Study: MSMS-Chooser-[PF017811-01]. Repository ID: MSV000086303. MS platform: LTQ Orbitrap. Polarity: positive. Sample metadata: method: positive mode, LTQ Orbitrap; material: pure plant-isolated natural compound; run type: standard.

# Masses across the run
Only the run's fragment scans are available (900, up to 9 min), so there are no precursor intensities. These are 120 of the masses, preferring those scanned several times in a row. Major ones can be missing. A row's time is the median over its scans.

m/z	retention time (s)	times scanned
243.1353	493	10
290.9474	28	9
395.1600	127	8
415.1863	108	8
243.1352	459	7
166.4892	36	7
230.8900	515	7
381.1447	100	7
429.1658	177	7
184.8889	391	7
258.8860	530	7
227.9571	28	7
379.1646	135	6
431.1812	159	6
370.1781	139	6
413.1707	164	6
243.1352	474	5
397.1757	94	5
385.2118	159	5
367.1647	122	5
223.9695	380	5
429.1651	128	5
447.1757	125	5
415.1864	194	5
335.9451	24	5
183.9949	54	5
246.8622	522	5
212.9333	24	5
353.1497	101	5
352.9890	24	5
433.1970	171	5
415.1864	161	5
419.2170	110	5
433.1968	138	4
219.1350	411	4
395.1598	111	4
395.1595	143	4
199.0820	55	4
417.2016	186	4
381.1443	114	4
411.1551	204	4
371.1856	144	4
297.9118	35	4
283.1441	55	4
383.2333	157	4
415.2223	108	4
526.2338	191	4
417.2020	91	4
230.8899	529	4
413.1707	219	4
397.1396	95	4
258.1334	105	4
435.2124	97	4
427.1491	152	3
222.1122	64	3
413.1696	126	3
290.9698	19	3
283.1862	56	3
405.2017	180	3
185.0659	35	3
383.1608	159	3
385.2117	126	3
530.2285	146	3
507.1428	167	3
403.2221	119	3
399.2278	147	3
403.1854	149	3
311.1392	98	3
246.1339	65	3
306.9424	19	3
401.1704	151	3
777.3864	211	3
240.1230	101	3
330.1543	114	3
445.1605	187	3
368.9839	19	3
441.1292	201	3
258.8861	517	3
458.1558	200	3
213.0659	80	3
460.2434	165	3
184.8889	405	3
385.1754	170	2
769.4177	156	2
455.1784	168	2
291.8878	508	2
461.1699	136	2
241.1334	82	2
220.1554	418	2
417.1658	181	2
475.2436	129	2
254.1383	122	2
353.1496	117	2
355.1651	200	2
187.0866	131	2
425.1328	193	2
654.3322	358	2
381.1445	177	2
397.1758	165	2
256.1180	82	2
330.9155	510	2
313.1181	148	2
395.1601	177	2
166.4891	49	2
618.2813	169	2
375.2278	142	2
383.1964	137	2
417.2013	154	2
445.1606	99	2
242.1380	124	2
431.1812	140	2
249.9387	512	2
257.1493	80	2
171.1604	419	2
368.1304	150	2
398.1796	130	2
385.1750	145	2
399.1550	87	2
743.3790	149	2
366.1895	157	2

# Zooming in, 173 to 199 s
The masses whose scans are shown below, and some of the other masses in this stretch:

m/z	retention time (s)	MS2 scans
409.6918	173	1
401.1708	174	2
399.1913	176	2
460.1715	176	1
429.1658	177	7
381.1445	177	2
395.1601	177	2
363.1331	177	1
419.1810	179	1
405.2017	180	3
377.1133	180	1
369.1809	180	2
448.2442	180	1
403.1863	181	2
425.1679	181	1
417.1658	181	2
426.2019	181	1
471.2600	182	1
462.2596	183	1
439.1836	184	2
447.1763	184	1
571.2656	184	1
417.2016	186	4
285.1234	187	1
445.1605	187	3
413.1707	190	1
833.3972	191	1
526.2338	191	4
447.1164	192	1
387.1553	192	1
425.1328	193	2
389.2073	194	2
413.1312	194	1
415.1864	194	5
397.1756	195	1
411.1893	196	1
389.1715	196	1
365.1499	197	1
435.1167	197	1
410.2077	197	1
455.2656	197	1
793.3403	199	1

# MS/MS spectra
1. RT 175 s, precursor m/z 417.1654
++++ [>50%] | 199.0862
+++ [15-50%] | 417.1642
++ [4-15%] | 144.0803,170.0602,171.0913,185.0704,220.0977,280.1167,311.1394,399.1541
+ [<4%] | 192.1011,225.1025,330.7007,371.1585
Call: Best ion formula, uncertain: C21H25N2O7+.
Structure candidates for C21H24N2O7 [M+H]+, most likely first: 0.09 CC(C)CC1OC(=O)COC(=O)C(Cc2c[nH]c3ccccc23)NC(=O)COC1=O (in silico) | 0.04 CC1OC(=O)C(C(C)C)OC(=O)C(Cc2c[nH]c3ccccc23)NC(=O)COC1=O (in silico) | 0.87 none of these
Annotated peaks: 144.0803 C10H10N+ | 170.0602 C11H8NO+ | 171.0913 C11H11N2+ | 185.0704 C11H9N2O+ | 199.0862 C12H11N2O+ | 220.0977 C12H14NO3+ | 280.1167 C14H18NO5+ | 311.1394 C18H19N2O3+ | 399.1541 C21H23N2O6+ (loss of H2O) | 417.1642 precursor

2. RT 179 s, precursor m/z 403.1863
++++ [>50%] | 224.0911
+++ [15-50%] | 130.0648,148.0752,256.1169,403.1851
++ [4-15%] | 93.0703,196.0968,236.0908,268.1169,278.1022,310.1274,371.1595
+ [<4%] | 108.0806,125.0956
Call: Likely formula C21H26N2O6 ([M+H]+, ion C21H27N2O6+).
Annotated peaks: 93.0703 C7H9+ | 130.0648 C9H8N+ | 148.0752 C9H10NO+ | 196.0968 C10H14NO3+ | 224.0911 C11H14NO4+ | 236.0908 C12H14NO4+ | 256.1169 C12H18NO5+ | 268.1169 C13H18NO5+ | 278.1022 C14H16NO5+ | 310.1274 C15H20NO6+ (loss of C6H7N) | 371.1595 C20H23N2O5+ (loss of CH4O) | 403.1851 precursor

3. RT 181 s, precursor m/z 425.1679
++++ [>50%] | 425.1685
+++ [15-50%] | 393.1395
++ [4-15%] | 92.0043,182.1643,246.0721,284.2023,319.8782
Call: Elutes with scan 2, and together they fit one molecule, C21H26N2O6, as [M+H]+ there and [M+Na]+ here. The ion is then C21H26N2NaO6+.

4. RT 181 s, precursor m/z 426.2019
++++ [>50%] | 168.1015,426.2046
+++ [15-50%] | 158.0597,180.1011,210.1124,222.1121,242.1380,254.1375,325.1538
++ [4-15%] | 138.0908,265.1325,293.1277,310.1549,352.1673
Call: Best ion formula, uncertain: C23H28N3O5+.
Annotated peaks: 138.0908 C8H12NO+ | 158.0597 C10H8NO+ | 168.1015 C9H14NO2+ | 180.1011 C10H14NO2+ | 210.1124 C11H16NO3+ | 222.1121 C12H16NO3+ | 242.1380 C12H20NO4+ | 254.1375 C13H20NO4+ | 265.1325 C17H17N2O+ | 293.1277 C18H17N2O2+ | 310.1549 C18H20N3O2+ | 325.1538 C19H21N2O3+ | 352.1673 C22H24O4+• | 426.2046 precursor

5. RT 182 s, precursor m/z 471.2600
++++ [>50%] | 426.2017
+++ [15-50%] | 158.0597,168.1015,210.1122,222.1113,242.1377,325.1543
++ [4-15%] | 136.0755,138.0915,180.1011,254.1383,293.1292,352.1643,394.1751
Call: Candidate ion formulas, none certain: C25H35N4O5+, score 0.18. Mass differences fit C2H7N to 426.2017. Low-mass fragments fit 138.0915 C8H12NO+.

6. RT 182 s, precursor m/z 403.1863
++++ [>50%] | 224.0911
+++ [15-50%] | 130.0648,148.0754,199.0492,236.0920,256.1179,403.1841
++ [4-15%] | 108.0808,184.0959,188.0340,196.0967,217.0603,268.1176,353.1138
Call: Likely formula C21H26N2O6 ([M+H]+, ion C21H27N2O6+).
Annotated peaks: 108.0808 C7H10N+ | 130.0648 C9H8N+ | 148.0754 C9H10NO+ | 184.0959 C9H14NO3+ | 188.0340 C10H6NO3+ | 196.0967 C10H14NO3+ | 199.0492 C11H7N2O2+ | 217.0603 C11H9N2O3+ | 224.0911 C11H14NO4+ | 236.0920 C12H14NO4+ | 256.1179 C12H18NO5+ | 268.1176 C13H18NO5+ | 403.1841 precursor

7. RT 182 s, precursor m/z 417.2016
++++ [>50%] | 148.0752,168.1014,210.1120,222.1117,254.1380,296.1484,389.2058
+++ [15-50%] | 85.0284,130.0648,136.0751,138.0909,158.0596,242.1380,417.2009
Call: Likely formula C22H28N2O6 ([M+H]+, ion C22H29N2O6+).
Annotated peaks: 85.0284 C4H5O2+ | 130.0648 C9H8N+ | 136.0751 C8H10NO+ | 138.0909 C8H12NO+ | 148.0752 C9H10NO+ | 158.0596 C10H8NO+ | 168.1014 C9H14NO2+ | 210.1120 C11H16NO3+ | 222.1117 C12H16NO3+ | 242.1380 C12H20NO4+ | 254.1380 C13H20NO4+ | 296.1484 C15H22NO5+ | 389.2058 C21H29N2O5+ (loss of CO) | 417.2009 precursor

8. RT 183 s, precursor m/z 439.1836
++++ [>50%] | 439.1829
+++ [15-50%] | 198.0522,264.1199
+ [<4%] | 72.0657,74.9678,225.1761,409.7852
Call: Appears at about the same time as scan 7, and together they fit one molecule, C22H28N2O6, as [M+H]+ there and [M+Na]+ here. That would make the ion C22H28N2NaO6+.
Annotated peaks: 198.0522 C10H9NNaO2+ | 264.1199 C12H19NNaO4+ | 439.1829 precursor

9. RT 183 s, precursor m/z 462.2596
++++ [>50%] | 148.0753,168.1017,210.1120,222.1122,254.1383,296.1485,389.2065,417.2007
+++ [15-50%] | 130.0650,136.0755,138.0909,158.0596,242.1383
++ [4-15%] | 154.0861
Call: Candidate ion formulas, none certain: C24H36N3O6+, score 0.25. Mass differences fit C2H7N to 417.2007. Low-mass fragments fit 154.0861 C8H12NO2+, 136.0755 C8H10NO+, 130.0650 C9H8N+.

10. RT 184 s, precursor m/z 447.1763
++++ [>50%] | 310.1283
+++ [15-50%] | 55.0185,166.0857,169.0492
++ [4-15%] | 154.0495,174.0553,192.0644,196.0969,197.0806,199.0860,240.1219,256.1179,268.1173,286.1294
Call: The ion is C22H27N2O8+. This ion alone may not settle the call.
Annotated peaks: 55.0185 C3H3O+ | 154.0495 C7H8NO3+ | 166.0857 C9H12NO2+ | 169.0492 C8H9O4+ | 174.0553 C10H8NO2+ | 192.0644 C10H10NO3+ | 196.0969 C10H14NO3+ | 197.0806 C10H13O4+ | 199.0860 C12H11N2O+ | 240.1219 C12H18NO4+ | 256.1179 C12H18NO5+ | 268.1173 C13H18NO5+ | 286.1294 C13H20NO6+ | 310.1283 C15H20NO6+

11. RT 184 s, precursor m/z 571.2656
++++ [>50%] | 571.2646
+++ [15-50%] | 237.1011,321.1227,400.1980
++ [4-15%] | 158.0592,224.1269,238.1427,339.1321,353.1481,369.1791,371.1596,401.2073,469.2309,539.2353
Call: Candidate ion formulas, none certain: C30H39N2O9+, score 0.13.

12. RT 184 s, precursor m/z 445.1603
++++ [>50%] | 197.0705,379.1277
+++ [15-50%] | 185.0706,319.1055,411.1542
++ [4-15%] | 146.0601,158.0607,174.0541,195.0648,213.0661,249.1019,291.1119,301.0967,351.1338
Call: Candidate ion formulas, none certain: C22H25N2O8+, score 0.47.

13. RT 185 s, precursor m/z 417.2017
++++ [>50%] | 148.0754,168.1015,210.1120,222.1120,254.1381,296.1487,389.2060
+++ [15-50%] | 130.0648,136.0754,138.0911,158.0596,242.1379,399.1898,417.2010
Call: Likely formula C22H28N2O6 ([M+H]+, ion C22H29N2O6+).
Annotated peaks: 130.0648 C9H8N+ | 136.0754 C8H10NO+ | 138.0911 C8H12NO+ | 148.0754 C9H10NO+ | 158.0596 C10H8NO+ | 168.1015 C9H14NO2+ | 210.1120 C11H16NO3+ | 222.1120 C12H16NO3+ | 242.1379 C12H20NO4+ | 254.1381 C13H20NO4+ | 296.1487 C15H22NO5+ | 389.2060 C21H29N2O5+ (loss of CO) | 399.1898 C22H27N2O5+ (loss of H2O) | 417.2010 precursor

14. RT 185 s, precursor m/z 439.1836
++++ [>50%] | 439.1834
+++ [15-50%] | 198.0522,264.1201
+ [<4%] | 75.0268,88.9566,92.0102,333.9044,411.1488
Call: Comes out with scan 7, and together they fit one molecule, C22H28N2O6, as [M+H]+ there and [M+Na]+ here. So this ion is probably C22H28N2NaO6+.
Annotated peaks: 92.0102 C3H3NNaO+ | 198.0522 C10H9NNaO2+ | 264.1201 C12H19NNaO4+ | 439.1834 precursor

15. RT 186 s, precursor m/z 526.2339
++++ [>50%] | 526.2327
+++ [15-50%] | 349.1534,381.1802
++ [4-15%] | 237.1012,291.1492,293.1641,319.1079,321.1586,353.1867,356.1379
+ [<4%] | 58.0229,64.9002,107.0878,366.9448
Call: Candidate ion formulas, none certain: C31H32N3O5+, score 0.10.

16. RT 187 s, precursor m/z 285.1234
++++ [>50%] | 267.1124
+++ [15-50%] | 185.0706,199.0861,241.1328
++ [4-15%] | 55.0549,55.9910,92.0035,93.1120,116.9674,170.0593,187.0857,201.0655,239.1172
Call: Likely formula C16H16N2O3 ([M+H]+, ion C16H17N2O3+).
Structure candidates for C16H16N2O3 [M+H]+, most likely first: 0.32 O=C(O)c1cc2c([nH]1)-c1ccncc1OC21CCCCC1 | 0.68 none of these
Annotated peaks: 55.0549 C4H7+ | 170.0593 C11H8NO+ | 185.0706 C11H9N2O+ | 187.0857 C11H11N2O+ (loss of C5H6O2) | 199.0861 C12H11N2O+ (loss of C4H6O2) | 201.0655 C11H9N2O2+ (loss of C5H8O) | 239.1172 C15H15N2O+ (loss of CH2O2) | 241.1328 C15H17N2O+ (loss of CO2) | 267.1124 C16H15N2O2+ (loss of H2O)

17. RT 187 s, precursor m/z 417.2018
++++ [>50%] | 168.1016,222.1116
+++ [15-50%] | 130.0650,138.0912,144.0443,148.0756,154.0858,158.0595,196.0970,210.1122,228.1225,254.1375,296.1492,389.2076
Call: Likely formula C22H28N2O6 ([M+H]+, ion C22H29N2O6+).
Annotated peaks: 130.0650 C9H8N+ | 138.0912 C8H12NO+ | 144.0443 C9H6NO+ | 148.0756 C9H10NO+ | 154.0858 C8H12NO2+ | 158.0595 C10H8NO+ | 168.1016 C9H14NO2+ | 196.0970 C10H14NO3+ | 210.1122 C11H16NO3+ | 222.1116 C12H16NO3+ | 228.1225 C11H18NO4+ | 254.1375 C13H20NO4+ | 296.1492 C15H22NO5+ | 389.2076 C21H29N2O5+ (loss of CO)

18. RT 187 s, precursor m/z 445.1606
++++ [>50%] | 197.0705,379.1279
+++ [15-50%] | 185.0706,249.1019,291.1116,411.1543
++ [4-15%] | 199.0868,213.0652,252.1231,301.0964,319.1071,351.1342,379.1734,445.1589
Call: Candidate ion formulas, none certain: C22H25N2O8+, score 0.68. Top candidate: [M+H]+ of C22H24N2O8. Assuming C22H25N2O8+: fragments: 379.1279 C21H19N2O5+, 351.1342 C20H19N2O4+, 319.1071 C19H15N2O3+, 301.0964 C19H13N2O2+, 291.1116 C18H15N2O2+, 252.1231 C13H18NO4+, 249.1019 C16H13N2O+, 213.0652 C12H9N2O2+, 199.0868 C12H11N2O+, 197.0705 C12H9N2O+, 185.0706 C11H9N2O+.

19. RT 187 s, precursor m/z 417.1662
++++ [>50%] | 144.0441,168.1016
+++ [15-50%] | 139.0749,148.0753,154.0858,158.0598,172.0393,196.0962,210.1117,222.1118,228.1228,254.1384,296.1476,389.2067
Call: Best ion formula, uncertain: C21H25N2O7+.
Annotated peaks: 139.0749 C8H11O2+ | 144.0441 C9H6NO+ | 148.0753 C9H10NO+ | 154.0858 C8H12NO2+ | 158.0598 C10H8NO+ | 168.1016 C9H14NO2+ | 172.0393 C10H6NO2+ | 196.0962 C10H14NO3+ | 210.1117 C11H16NO3+ | 222.1118 C12H16NO3+ | 228.1228 C11H18NO4+ | 254.1384 C13H20NO4+ | 296.1476 C15H22NO5+

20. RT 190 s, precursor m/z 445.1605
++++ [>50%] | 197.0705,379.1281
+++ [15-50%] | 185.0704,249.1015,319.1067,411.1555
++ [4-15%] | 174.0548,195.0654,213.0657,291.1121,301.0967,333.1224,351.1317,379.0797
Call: Candidate ion formulas, none certain: C22H25N2O8+, score 0.57. Top candidate: [M+H]+ of C22H24N2O8. Assuming C22H25N2O8+: fragment formulas: 379.1281 C21H19N2O5+, 333.1224 C20H17N2O3+, 319.1067 C19H15N2O3+, 301.0967 C19H13N2O2+, 291.1121 C18H15N2O2+, 249.1015 C16H13N2O+, 213.0657 C12H9N2O2+, 197.0705 C12H9N2O+, 195.0654 C10H11O4+, 185.0704 C11H9N2O+, 174.0548 C10H8NO2+.

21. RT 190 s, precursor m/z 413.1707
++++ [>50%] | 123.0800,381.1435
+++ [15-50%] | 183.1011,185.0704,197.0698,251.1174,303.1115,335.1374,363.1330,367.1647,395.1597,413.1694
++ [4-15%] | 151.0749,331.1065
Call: Likely formula C22H24N2O6 ([M+H]+, ion C22H25N2O6+).
Annotated peaks: 123.0800 C8H11O+ | 151.0749 C9H11O2+ | 183.1011 C10H15O3+ | 185.0704 C11H9N2O+ | 197.0698 C12H9N2O+ | 251.1174 C16H15N2O+ | 303.1115 C19H15N2O2+ | 331.1065 C20H15N2O3+ | 335.1374 C20H19N2O3+ (loss of C2H6O3) | 363.1330 C21H19N2O4+ | 367.1647 C21H23N2O4+ (loss of CH2O2) | 381.1435 C21H21N2O5+ (loss of CH4O) | 395.1597 C22H23N2O5+ (loss of H2O) | 413.1694 precursor

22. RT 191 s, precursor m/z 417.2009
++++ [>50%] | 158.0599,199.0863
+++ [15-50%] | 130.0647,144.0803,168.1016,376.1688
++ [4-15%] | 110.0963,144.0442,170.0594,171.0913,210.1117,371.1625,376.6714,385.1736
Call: Likely formula C22H28N2O6 ([M+H]+, ion C22H29N2O6+). A better scan would help confirm this.
Annotated peaks: 110.0963 C7H12N+ | 130.0647 C9H8N+ | 144.0442 C9H6NO+ | 144.0803 C10H10N+ | 158.0599 C10H8NO+ | 168.1016 C9H14NO2+ | 170.0594 C11H8NO+ | 171.0913 C11H11N2+ | 199.0863 C12H11N2O+ | 210.1117 C11H16NO3+ | 385.1736 C21H25N2O5+ (loss of CH4O)

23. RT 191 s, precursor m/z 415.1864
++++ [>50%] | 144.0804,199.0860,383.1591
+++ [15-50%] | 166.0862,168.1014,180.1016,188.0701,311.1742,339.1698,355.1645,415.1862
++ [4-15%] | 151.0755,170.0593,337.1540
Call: Likely formula C22H26N2O6 ([M+H]+, ion C22H27N2O6+).
Structure candidates for C22H26N2O6 [M+H]+, most likely first: 0.29 CCC(=O)C(CC1N(C=O)CCC12C(=O)Nc1ccccc12)C(=COC)C(=O)OC | 0.03 COC(=O)C1C(O)OC(C)C2CN3C(C(=O)O)Cc4c([nH]c5ccccc45)C3CC21 (in silico) | 0.03 CCC1CN2C(C(=O)O)Cc3c([nH]c4ccccc34)C2CC1C(C(=O)O)C(=O)OC (in silico) | 0.65 none of these
Annotated peaks: 144.0804 C10H10N+ | 151.0755 C9H11O2+ | 166.0862 C9H12NO2+ | 168.1014 C9H14NO2+ | 170.0593 C11H8NO+ | 180.1016 C10H14NO2+ | 188.0701 C11H10NO2+ | 199.0860 C12H11N2O+ | 311.1742 C19H23N2O2+ | 337.1540 C20H21N2O3+ (loss of C2H6O3) | 339.1698 C20H23N2O3+ (loss of C2H4O3) | 355.1645 C20H23N2O4+ (loss of C2H4O2) | 383.1591 C21H23N2O5+ (loss of CH4O) | 415.1862 precursor

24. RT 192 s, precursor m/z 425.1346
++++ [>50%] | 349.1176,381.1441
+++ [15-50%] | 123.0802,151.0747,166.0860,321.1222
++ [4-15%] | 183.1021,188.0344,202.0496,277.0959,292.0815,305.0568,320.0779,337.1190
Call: Candidate ion formulas, none certain: C22H21N2O7+, score 0.64. Top candidate: [M+H]+ of C22H20N2O7. Assuming C22H21N2O7+: fragments: 381.1441 C21H21N2O5+, 349.1176 C20H17N2O4+, 337.1190 C19H17N2O4+, 321.1222 C19H17N2O3+, 320.0779 C15H14NO7+, 305.0568 C17H9N2O4+, 292.0815 C14H14NO6+, 277.0959 C17H13N2O2+, 202.0496 C11H8NO3+, 188.0344 C10H6NO3+, 183.1021 C10H15O3+, 166.0860 C9H12NO2+, 151.0747 C9H11O2+, 123.0802 C8H11O+. Mass differences fit CO2 to 381.1441.

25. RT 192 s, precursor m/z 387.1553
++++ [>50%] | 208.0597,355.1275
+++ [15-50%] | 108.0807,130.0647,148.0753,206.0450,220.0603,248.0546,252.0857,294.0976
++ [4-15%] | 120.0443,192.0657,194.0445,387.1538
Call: Candidate ion formulas, none certain: C20H23N2O6+, score 0.63. Top candidate: [M+H]+ of C20H22N2O6. Assuming C20H23N2O6+: fragment formulas: 355.1275 C19H19N2O5+, 294.0976 C14H16NO6+, 252.0857 C12H14NO5+, 248.0546 C12H10NO5+, 220.0603 C11H10NO4+, 208.0597 C10H10NO4+, 206.0450 C10H8NO4+, 194.0445 C9H8NO4+, 192.0657 C10H10NO3+, 148.0753 C9H10NO+, 130.0647 C9H8N+, 120.0443 C7H6NO+, 108.0807 C7H10N+. Mass differences fit CH4O to 355.1275.

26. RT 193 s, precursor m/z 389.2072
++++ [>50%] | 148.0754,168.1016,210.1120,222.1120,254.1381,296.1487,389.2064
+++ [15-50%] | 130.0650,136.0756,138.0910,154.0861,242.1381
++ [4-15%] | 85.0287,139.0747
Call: Likely formula C21H28N2O5 ([M+H]+, ion C21H29N2O5+).
Annotated peaks: 85.0287 C4H5O2+ | 130.0650 C9H8N+ | 136.0756 C8H10NO+ | 138.0910 C8H12NO+ | 139.0747 C8H11O2+ | 148.0754 C9H10NO+ | 154.0861 C8H12NO2+ | 168.1016 C9H14NO2+ | 210.1120 C11H16NO3+ | 222.1120 C12H16NO3+ | 242.1381 C12H20NO4+ | 254.1381 C13H20NO4+ | 296.1487 C15H22NO5+ (loss of C6H7N) | 389.2064 precursor

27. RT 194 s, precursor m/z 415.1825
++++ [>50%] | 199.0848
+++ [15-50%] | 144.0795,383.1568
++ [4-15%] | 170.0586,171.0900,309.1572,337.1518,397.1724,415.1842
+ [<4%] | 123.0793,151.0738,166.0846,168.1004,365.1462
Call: Candidate ion formulas, none certain: C17H27N4O8+, score 0.26. Mass differences fit H2O to 397.1724, CH4O to 383.1568.

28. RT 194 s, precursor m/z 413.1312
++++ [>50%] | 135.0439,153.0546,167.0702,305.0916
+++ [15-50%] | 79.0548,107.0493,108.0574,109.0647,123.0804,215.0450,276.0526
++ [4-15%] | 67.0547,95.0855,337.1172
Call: Low-mass fragments fit 153.0546 C8H9O3+, 123.0804 C8H11O+, 109.0647 C7H9O+, 107.0493 C7H7O+, 95.0855 C7H11+, 79.0548 C6H7+, 67.0547 C5H7+.

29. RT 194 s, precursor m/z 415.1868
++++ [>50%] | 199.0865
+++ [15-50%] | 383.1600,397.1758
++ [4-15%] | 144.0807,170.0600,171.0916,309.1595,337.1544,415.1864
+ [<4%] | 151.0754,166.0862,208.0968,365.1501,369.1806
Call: Likely formula C22H26N2O6 ([M+H]+, ion C22H27N2O6+).
Structure candidates for C22H26N2O6 [M+H]+, most likely first: 0.17 CCC(=O)C(CC1N(C=O)CCC12C(=O)Nc1ccccc12)C(=COC)C(=O)OC | 0.83 none of these
Annotated peaks: 144.0807 C10H10N+ | 170.0600 C11H8NO+ | 171.0916 C11H11N2+ | 199.0865 C12H11N2O+ | 309.1595 C19H21N2O2+ | 337.1544 C20H21N2O3+ (loss of C2H6O3) | 383.1600 C21H23N2O5+ (loss of CH4O) | 397.1758 C22H25N2O5+ (loss of H2O) | 415.1864 precursor

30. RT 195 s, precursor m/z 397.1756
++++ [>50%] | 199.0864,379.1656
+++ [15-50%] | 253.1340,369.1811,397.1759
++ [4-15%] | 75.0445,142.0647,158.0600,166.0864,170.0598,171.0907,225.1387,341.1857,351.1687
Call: The ion is C22H25N2O5+.
Annotated peaks: 75.0445 C3H7O2+ | 142.0647 C10H8N+ | 158.0600 C10H8NO+ | 166.0864 C9H12NO2+ | 170.0598 C11H8NO+ | 171.0907 C11H11N2+ | 199.0864 C12H11N2O+ | 225.1387 C15H17N2+ | 253.1340 C16H17N2O+ | 341.1857 C20H25N2O3+ (loss of C2O2) | 351.1687 C21H23N2O3+ (loss of CH2O2) | 369.1811 C21H25N2O4+ (loss of CO) | 379.1656 C22H23N2O4+ (loss of H2O) | 397.1759 precursor

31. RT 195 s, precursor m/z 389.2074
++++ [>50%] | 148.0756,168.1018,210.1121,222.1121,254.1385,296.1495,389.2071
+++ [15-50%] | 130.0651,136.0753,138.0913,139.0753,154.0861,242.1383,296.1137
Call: Likely formula C21H28N2O5 ([M+H]+, ion C21H29N2O5+).
Annotated peaks: 130.0651 C9H8N+ | 136.0753 C8H10NO+ | 138.0913 C8H12NO+ | 139.0753 C8H11O2+ | 148.0756 C9H10NO+ | 154.0861 C8H12NO2+ | 168.1018 C9H14NO2+ | 210.1121 C11H16NO3+ | 222.1121 C12H16NO3+ | 242.1383 C12H20NO4+ | 254.1385 C13H20NO4+ | 296.1495 C15H22NO5+ (loss of C6H7N) | 389.2071 precursor

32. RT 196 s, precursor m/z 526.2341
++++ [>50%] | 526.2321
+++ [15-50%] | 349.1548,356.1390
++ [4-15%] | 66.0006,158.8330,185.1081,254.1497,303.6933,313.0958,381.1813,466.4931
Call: Candidate ion formulas, none certain: C31H32N3O5+, score 0.13.

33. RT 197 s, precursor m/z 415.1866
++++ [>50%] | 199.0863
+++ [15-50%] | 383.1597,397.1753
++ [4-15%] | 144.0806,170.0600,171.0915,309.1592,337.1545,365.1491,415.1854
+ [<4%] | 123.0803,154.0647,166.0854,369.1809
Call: Likely formula C22H26N2O6 ([M+H]+, ion C22H27N2O6+).
Structure candidates for C22H26N2O6 [M+H]+, most likely first: 0.17 CCC(=O)C(CC1N(C=O)CCC12C(=O)Nc1ccccc12)C(=COC)C(=O)OC | 0.83 none of these
Annotated peaks: 144.0806 C10H10N+ | 170.0600 C11H8NO+ | 171.0915 C11H11N2+ | 199.0863 C12H11N2O+ | 309.1592 C19H21N2O2+ | 337.1545 C20H21N2O3+ (loss of C2H6O3) | 365.1491 C21H21N2O4+ | 383.1597 C21H23N2O5+ (loss of CH4O) | 397.1753 C22H25N2O5+ (loss of H2O) | 415.1854 precursor

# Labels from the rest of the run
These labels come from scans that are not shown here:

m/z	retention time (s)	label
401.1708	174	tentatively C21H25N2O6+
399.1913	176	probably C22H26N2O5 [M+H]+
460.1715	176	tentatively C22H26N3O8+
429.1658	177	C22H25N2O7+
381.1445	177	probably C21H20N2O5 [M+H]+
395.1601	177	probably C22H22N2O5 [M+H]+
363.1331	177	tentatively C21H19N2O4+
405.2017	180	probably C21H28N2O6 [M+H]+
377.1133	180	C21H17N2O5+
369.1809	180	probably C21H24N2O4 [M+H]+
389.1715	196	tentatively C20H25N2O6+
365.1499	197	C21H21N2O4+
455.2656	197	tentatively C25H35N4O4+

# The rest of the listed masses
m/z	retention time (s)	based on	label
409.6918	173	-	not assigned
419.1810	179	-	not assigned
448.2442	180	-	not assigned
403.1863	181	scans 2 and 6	probably C21H26N2O6 [M+H]+
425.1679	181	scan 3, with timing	probably [M+Na]+ of the molecule that gives 403.1863 (C21H26N2O6)
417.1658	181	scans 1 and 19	tentatively C21H25N2O7+
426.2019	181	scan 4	tentatively C23H28N3O5+
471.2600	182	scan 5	not assigned
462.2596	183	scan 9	not assigned
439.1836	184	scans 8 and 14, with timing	probably [M+Na]+ of the molecule that gives 417.2016 (C22H28N2O6)
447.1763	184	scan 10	probably C22H27N2O8+
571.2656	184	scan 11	not assigned
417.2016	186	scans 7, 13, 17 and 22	probably C22H28N2O6 [M+H]+
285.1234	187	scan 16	probably C16H16N2O3 [M+H]+
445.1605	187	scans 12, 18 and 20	not assigned
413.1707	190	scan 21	probably C22H24N2O6 [M+H]+
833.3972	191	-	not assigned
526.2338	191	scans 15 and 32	not assigned
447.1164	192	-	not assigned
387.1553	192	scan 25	not assigned
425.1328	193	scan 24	not assigned
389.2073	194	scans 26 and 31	probably C21H28N2O5 [M+H]+
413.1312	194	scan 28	not assigned
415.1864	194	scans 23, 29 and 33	probably C22H26N2O6 [M+H]+
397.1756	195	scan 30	C22H25N2O5+
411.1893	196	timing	probably [M+Na]+ of the molecule that gives 389.2073 (C21H28N2O5)
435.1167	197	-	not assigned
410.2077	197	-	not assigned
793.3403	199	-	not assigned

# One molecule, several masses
- At 181 s, 2 masses probably come from one molecule, C21H26N2O6: 403.1863 [M+H]+ and 425.1679 [M+Na]+.
- At 186 s, 2 masses probably come from one molecule, C22H28N2O6: 417.2016 [M+H]+ and 439.1836 [M+Na]+.
- At 194 s, 2 masses probably come from one molecule, C21H28N2O5: 389.2073 [M+H]+ and 411.1893 [M+Na]+.